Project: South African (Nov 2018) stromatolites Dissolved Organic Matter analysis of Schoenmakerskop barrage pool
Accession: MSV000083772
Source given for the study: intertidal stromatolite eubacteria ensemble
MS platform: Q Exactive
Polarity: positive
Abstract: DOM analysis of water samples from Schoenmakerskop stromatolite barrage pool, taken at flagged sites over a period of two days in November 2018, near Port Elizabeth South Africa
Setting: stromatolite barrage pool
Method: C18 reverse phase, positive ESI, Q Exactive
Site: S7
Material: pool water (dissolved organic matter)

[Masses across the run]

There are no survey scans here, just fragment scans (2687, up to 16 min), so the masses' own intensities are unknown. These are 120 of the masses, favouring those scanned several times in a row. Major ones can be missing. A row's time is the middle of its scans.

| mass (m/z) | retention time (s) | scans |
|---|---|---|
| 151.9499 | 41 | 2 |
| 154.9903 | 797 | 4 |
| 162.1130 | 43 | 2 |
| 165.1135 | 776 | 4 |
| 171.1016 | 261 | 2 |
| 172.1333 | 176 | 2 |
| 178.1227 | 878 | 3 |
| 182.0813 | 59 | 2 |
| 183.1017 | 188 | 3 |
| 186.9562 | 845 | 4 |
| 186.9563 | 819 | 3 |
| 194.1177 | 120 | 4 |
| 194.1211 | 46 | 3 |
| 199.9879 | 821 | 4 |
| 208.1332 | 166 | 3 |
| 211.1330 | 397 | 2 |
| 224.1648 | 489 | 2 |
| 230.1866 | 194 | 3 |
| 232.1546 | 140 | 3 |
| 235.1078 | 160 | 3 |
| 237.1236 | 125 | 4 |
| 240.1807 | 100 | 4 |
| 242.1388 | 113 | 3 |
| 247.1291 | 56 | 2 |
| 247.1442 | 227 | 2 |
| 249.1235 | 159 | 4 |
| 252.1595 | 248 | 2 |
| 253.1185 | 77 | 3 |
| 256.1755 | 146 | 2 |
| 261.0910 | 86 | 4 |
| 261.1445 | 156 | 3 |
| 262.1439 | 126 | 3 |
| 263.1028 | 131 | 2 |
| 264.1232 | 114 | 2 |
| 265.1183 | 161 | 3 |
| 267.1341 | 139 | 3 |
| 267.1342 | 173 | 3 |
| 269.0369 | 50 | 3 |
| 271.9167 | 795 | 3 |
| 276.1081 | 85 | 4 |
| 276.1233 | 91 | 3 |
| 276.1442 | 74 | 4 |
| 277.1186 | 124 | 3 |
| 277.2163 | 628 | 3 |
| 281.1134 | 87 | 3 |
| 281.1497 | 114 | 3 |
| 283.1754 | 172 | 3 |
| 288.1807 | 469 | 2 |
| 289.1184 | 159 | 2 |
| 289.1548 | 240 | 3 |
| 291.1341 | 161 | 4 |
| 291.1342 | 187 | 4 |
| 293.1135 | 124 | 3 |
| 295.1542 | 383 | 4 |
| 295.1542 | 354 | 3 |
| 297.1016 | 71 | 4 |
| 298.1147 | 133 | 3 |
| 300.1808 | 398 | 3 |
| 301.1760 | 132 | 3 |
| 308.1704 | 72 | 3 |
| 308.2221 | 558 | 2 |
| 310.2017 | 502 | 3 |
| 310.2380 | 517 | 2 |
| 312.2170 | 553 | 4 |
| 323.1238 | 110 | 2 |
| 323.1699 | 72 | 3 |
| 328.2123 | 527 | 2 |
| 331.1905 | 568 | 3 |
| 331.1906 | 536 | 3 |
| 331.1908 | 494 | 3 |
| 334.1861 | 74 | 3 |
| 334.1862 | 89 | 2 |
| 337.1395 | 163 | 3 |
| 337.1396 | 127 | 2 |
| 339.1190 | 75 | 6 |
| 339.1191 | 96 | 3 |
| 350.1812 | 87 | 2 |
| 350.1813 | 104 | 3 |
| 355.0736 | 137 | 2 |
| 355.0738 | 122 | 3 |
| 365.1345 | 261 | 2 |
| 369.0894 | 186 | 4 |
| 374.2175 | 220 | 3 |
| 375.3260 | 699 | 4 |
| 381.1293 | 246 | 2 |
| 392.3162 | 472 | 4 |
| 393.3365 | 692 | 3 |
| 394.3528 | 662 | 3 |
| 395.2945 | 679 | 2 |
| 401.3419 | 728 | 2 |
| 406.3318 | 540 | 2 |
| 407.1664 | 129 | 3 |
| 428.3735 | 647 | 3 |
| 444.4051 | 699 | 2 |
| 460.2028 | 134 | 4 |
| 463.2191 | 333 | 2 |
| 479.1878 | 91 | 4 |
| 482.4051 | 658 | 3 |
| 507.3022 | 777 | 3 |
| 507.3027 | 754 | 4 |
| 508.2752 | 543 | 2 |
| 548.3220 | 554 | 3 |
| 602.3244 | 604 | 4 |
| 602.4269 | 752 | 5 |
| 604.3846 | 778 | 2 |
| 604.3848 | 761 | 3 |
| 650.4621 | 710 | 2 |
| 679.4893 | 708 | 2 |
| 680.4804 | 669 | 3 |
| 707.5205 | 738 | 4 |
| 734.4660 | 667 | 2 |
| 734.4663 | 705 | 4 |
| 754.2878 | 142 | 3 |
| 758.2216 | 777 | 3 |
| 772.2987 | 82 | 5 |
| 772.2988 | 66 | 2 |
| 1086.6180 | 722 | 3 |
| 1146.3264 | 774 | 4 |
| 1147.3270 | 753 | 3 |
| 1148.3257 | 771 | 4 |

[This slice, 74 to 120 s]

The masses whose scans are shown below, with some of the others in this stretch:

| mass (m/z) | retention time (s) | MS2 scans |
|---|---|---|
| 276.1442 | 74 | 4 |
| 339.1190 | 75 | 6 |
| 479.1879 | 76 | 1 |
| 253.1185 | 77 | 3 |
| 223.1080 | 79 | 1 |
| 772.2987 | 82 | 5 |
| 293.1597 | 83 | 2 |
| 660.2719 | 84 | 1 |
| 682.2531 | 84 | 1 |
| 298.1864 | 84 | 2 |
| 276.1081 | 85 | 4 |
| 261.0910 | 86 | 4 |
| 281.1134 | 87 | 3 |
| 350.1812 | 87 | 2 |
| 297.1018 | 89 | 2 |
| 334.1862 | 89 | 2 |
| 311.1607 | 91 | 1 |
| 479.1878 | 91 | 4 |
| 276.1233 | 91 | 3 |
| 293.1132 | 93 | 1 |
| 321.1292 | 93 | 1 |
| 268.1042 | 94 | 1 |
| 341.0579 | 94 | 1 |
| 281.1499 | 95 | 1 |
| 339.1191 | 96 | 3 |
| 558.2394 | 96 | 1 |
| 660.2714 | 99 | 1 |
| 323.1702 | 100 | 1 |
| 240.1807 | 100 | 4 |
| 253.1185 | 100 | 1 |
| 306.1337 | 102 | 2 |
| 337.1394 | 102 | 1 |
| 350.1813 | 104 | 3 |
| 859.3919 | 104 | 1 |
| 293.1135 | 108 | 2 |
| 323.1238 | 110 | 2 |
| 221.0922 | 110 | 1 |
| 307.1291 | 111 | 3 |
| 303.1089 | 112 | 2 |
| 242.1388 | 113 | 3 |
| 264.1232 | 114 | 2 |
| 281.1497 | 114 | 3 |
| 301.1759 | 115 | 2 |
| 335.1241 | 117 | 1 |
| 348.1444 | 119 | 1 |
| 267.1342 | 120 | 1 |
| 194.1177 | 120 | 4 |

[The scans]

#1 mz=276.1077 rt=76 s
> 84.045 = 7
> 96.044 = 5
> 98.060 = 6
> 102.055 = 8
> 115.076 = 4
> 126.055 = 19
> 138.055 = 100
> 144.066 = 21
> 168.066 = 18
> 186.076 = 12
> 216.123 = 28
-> Composition C11H18NO7+; not identified further. (p = 1.00) Class: Organooxygen compounds.

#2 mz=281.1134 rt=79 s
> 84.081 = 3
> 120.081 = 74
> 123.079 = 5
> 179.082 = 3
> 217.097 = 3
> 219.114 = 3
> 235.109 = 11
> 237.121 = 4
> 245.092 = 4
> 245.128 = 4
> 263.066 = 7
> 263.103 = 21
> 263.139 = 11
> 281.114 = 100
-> Likely formula C13H16N2O5 ([M+H]+, ion C13H17N2O5+). (p = 0.83)

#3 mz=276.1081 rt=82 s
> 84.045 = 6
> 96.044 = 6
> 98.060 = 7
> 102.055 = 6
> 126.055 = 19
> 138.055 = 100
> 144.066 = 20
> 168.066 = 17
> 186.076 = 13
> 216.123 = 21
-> Assigned ions: 186.076 C8H12NO4+, 168.066 C8H10NO3+, 144.066 C6H10NO3+, 138.055 C7H8NO2+, 126.055 C6H8NO2+, 98.060 C5H8NO+. Composition C11H18NO7+; not identified further. (p = 1.00) Class: Organooxygen compounds.

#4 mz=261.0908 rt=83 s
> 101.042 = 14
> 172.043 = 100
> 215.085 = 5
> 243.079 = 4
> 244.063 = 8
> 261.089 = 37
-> Likely formula C10H16N2O4S ([M+H]+, ion C10H17N2O4S+). (p = 0.93) Class: Carboxylic acids and derivatives.

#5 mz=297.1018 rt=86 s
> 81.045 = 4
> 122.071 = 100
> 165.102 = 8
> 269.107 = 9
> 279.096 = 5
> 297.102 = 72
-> Assigned product ions: 269.107 C11H17N4O2S+, 122.071 C6H8N3+. Composition C12H17N4O3S+; not identified further. (p = 0.98) Class: Diazines.

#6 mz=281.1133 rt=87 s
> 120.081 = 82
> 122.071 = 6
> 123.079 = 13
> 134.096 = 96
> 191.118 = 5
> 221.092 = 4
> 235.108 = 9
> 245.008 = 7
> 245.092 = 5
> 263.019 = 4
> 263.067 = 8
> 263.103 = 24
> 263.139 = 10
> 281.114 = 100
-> Likely formula C13H16N2O5 ([M+H]+, ion C13H17N2O5+). (p = 0.97).
Candidates for C13H16N2O5 [M+H]+, with the chance of each:
- H-phe-asp-oh, NC(Cc1ccccc1)C(=O)NC(CC(=O)O)C(=O)O, p=0.26
- Asp-Phe, NC(CC(=O)O)C(=O)NC(Cc1ccccc1)C(=O)O, p=0.07
- none of these, p=0.67

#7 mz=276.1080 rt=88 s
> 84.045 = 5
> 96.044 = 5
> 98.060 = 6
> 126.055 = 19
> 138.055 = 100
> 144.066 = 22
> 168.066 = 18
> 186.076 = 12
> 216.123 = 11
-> Composition C11H18NO7+; not identified further. (p = 1.00) Class: Organooxygen compounds.

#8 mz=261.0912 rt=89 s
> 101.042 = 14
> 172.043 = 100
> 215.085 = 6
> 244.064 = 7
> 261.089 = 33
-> Likely formula C10H16N2O4S ([M+H]+, ion C10H17N2O4S+). (p = 0.93) Class: Carboxylic acids and derivatives.

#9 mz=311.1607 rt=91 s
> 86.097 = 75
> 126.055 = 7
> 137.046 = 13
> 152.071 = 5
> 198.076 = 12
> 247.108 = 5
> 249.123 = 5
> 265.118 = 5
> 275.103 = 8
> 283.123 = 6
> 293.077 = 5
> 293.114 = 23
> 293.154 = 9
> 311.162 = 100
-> Likely formula C15H22N2O5 ([M+H]+, ion C15H23N2O5+). (p = 0.93). Class: Carboxylic acids and derivatives.
Candidates for C15H22N2O5 [M+H]+, with the chance of each:
- CC(C)CC(N)C(=O)NC(Cc1ccc(O)c(O)c1)C(=O)O, p=0.12
- CCC(C)C(N)C(=O)NC(Cc1ccc(O)c(O)c1)C(=O)O (in silico), p=0.05
- none of these, p=0.83

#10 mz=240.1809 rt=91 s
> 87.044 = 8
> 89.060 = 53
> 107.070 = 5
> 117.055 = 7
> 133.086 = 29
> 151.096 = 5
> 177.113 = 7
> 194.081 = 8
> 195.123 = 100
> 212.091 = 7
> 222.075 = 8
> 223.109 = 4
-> Peaks explained: 195.123 C8H19O5+, 177.113 C8H17O4+, 89.060 C4H9O2+, 87.044 C4H7O2+. Likely formula C10H22O5 ([M+NH4]+, ion C10H26NO5+). (p = 0.91). Class: Organooxygen compounds.
Candidates for C10H22O5 [M+NH4]+, with the chance of each:
- 3,6,9,12-Tetraoxatetradecan-1-ol, CCOCCOCCOCCOCCO, p=0.43
- none of these, p=0.57

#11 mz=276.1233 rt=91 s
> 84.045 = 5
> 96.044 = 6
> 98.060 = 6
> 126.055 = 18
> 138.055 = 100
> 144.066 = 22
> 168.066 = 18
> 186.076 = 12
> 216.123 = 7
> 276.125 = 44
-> Composition C15H18NO4+; not identified further. (p = 0.99)

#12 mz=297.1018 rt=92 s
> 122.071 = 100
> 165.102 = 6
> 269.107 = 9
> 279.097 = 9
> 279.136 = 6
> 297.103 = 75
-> Assigned product ions: 269.107 C11H17N4O2S+, 165.102 C9H13N2O+, 122.071 C6H8N3+. Composition C12H17N4O3S+; not identified further. (p = 0.98) Class: Diazines.

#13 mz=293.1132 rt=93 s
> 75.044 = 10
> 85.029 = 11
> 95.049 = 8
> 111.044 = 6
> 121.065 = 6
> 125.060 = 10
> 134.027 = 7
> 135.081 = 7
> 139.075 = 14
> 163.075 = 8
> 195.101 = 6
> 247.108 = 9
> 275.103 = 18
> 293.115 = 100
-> Assigned ions: 275.103 C14H15N2O4+, 139.075 C8H11O2+. Composition C14H17N2O5+; not identified further. (p = 0.97)

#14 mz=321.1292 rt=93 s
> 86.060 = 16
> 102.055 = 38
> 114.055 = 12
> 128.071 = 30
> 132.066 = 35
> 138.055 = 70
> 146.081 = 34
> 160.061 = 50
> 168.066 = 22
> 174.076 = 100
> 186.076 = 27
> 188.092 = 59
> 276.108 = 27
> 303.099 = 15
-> Likely formula C12H20N2O8 ([M+H]+, ion C12H21N2O8+). (p = 0.96) Class: Carboxylic acids and derivatives.

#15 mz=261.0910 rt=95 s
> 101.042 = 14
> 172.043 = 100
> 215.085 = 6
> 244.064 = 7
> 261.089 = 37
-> Likely formula C10H16N2O4S ([M+H]+, ion C10H17N2O4S+). (p = 0.93) Class: Carboxylic acids and derivatives.

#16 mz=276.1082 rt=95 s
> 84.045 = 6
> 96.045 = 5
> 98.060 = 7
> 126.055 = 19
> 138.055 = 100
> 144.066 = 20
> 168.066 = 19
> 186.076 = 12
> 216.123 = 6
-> Composition C11H18NO7+; not identified further. (p = 1.00) Class: Organooxygen compounds.

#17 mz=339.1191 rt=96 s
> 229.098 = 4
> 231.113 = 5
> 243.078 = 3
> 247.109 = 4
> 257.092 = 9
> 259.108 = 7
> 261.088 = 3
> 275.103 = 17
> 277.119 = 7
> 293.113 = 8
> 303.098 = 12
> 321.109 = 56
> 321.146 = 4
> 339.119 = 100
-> Likely formula C15H18N2O7 ([M+H]+, ion C15H19N2O7+). (p = 0.72)

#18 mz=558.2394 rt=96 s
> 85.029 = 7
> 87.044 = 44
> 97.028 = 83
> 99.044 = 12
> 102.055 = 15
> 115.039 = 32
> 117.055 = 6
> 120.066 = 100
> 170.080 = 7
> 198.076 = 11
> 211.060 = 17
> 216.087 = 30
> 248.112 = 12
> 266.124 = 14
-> Precursor ion composition C22H40NO15+; no structure assigned.

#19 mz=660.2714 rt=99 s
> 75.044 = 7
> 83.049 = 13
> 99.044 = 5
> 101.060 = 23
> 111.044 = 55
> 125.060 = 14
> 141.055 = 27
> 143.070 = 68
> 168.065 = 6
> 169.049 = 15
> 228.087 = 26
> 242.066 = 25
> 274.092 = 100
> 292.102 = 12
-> Fragments with one fitting formula: 169.049 C8H9O4+, 143.070 C7H11O3+, 141.055 C7H9O3+, 111.044 C6H7O2+, 101.060 C5H9O2+. Formula: undetermined. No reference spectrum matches.

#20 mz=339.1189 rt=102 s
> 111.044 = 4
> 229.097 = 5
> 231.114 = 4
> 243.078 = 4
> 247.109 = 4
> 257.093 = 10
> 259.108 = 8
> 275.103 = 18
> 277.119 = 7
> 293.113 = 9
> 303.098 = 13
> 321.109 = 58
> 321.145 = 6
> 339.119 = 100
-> Peaks explained: 321.109 C15H17N2O6+, 303.098 C15H15N2O5+, 275.103 C14H15N2O4+. Likely formula C15H18N2O7 ([M+H]+, ion C15H19N2O7+). (p = 0.72)

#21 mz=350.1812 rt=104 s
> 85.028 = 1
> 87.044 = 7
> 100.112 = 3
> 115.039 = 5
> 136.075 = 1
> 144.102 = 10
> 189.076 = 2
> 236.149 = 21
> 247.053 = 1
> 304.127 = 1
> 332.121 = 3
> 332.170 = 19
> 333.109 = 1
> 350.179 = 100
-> Fragments: 332.170 C15H26NO7+, 236.149 C10H22NO5+, 144.102 C7H14NO2+. Tentative composition C15H28NO8+. (p = 0.90)

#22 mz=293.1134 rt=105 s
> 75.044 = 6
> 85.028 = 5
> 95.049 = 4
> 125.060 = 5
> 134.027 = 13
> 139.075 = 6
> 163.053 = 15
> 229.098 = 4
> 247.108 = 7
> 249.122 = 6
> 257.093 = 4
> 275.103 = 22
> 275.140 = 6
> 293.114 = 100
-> Assigned ions: 275.103 C14H15N2O4+, 247.108 C13H15N2O3+, 163.053 C13H7+, 139.075 C8H11O2+. Composition C14H17N2O5+; not identified further. (p = 0.99)

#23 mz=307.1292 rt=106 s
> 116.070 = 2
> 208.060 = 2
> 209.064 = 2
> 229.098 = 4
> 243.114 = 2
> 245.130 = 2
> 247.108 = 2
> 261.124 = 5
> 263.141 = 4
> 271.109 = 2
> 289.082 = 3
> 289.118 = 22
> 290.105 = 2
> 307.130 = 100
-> Assigned product ions: 289.118 C15H17N2O4+, 261.124 C14H17N2O3+. Composition C15H19N2O5+; not identified further. (p = 1.00)

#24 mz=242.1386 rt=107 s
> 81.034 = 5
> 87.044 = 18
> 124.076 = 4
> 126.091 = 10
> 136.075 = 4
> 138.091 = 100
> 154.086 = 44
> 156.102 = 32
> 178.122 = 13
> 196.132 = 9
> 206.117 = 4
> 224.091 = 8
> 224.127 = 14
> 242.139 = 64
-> Fragments: 178.122 C11H16NO+, 156.102 C8H14NO2+, 154.086 C8H12NO2+, 138.091 C8H12NO+, 126.091 C7H12NO+, 87.044 C4H7O2+. Likely formula C12H19NO4 ([M+H]+, ion C12H20NO4+). (p = 0.90)

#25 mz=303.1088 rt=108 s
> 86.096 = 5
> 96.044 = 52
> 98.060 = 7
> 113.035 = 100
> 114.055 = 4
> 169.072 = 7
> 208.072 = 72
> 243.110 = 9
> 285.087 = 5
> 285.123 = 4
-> Peaks explained: 208.072 C9H10N3O3+, 113.035 C4H5N2O2+. Level 4: C14H14N4O4 | [M+H]+.

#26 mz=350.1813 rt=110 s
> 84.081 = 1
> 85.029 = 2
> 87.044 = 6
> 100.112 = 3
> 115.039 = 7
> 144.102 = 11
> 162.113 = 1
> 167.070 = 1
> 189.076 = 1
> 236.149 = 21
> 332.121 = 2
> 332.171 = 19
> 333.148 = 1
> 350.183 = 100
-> Tentative composition C15H28NO8+. (p = 0.90)

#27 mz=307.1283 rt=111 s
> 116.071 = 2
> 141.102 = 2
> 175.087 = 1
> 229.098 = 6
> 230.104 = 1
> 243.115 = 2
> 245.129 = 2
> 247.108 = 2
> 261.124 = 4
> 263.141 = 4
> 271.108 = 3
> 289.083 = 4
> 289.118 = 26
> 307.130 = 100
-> Assigned ions: 289.118 C15H17N2O4+, 261.124 C14H17N2O3+, 229.098 C13H13N2O2+. Composition C15H19N2O5+; not identified further. (p = 1.00)

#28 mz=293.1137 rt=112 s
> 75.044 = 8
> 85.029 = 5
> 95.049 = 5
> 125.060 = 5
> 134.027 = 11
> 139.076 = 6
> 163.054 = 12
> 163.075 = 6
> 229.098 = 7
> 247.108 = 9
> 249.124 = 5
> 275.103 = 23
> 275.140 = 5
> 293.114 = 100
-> Assigned product ions: 275.103 C14H15N2O4+, 247.108 C13H15N2O3+, 229.098 C13H13N2O2+, 163.054 C13H7+, 139.076 C8H11O2+, 75.044 C3H7O2+. Composition C14H17N2O5+; not identified further. (p = 0.99)

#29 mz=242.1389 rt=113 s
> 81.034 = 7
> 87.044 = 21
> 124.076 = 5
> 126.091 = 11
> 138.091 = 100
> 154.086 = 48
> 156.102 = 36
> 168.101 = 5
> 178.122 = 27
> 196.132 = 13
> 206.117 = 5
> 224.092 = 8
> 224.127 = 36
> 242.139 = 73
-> Fragments: 224.127 C12H18NO3+, 178.122 C11H16NO+, 156.102 C8H14NO2+, 154.086 C8H12NO2+, 138.091 C8H12NO+, 87.044 C4H7O2+. Likely formula C12H19NO4 ([M+H]+, ion C12H20NO4+). (p = 0.90)

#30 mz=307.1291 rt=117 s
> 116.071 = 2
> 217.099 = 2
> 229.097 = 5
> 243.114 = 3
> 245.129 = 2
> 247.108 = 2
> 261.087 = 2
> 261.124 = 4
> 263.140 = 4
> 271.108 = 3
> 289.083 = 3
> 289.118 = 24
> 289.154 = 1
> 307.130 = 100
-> Assigned product ions: 289.118 C15H17N2O4+, 271.108 C15H15N2O3+, 261.124 C14H17N2O3+, 229.097 C13H13N2O2+. Composition C15H19N2O5+; not identified further. (p = 1.00)

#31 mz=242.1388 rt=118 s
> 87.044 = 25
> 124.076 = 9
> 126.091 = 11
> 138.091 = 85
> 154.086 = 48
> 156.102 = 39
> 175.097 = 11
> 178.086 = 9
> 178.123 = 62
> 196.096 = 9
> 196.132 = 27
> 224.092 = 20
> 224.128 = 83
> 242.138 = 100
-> Peaks explained: 224.128 C12H18NO3+, 138.091 C8H12NO+. Likely formula C12H19NO4 ([M+H]+, ion C12H20NO4+). (p = 0.88)

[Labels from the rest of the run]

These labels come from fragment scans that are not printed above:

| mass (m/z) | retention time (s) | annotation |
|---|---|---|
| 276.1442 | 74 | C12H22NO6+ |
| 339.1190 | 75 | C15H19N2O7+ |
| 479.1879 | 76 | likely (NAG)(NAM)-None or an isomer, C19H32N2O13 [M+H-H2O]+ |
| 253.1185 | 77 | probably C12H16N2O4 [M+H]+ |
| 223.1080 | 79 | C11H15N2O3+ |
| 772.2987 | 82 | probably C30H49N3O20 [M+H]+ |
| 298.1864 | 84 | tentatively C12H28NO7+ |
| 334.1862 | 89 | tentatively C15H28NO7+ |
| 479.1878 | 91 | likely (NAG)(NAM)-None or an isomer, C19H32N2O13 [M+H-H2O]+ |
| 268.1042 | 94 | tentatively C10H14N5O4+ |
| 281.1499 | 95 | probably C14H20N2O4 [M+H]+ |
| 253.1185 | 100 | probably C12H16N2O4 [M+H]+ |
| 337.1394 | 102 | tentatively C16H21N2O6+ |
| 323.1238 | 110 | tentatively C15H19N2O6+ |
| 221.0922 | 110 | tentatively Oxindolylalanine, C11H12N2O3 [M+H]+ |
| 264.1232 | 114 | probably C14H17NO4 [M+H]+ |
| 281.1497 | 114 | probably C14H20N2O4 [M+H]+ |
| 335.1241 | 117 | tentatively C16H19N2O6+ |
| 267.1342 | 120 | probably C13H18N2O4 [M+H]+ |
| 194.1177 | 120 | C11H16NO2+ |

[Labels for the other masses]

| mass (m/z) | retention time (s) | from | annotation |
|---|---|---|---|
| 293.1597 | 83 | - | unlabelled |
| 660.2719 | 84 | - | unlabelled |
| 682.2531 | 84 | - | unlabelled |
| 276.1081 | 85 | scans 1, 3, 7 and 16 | C11H18NO7+ |
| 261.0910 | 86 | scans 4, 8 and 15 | probably C10H16N2O4S [M+H]+ |
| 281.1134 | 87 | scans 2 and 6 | probably C13H16N2O5 [M+H]+ |
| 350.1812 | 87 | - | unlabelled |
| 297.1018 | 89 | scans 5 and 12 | C12H17N4O3S+ |
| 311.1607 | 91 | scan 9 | probably C15H22N2O5 [M+H]+ |
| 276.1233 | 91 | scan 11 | C15H18NO4+ |
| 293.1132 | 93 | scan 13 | C14H17N2O5+ |
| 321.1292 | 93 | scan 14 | probably C12H20N2O8 [M+H]+ |
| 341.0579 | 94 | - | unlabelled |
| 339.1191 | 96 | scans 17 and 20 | probably C15H18N2O7 [M+H]+ |
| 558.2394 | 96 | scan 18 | C22H40NO15+ |
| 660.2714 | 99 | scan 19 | unlabelled |
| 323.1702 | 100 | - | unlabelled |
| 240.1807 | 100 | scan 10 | probably C10H22O5 [M+NH4]+ |
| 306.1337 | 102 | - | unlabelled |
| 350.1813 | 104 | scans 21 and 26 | tentatively C15H28NO8+ |
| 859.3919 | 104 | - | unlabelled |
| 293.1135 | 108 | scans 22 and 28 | C14H17N2O5+ |
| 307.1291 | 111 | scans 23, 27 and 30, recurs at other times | C15H19N2O5+ (perhaps background, or a peak's tail) |
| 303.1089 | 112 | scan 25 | probably C14H14N4O4 [M+H]+ |
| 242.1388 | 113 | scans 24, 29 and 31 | probably C12H19NO4 [M+H]+ |
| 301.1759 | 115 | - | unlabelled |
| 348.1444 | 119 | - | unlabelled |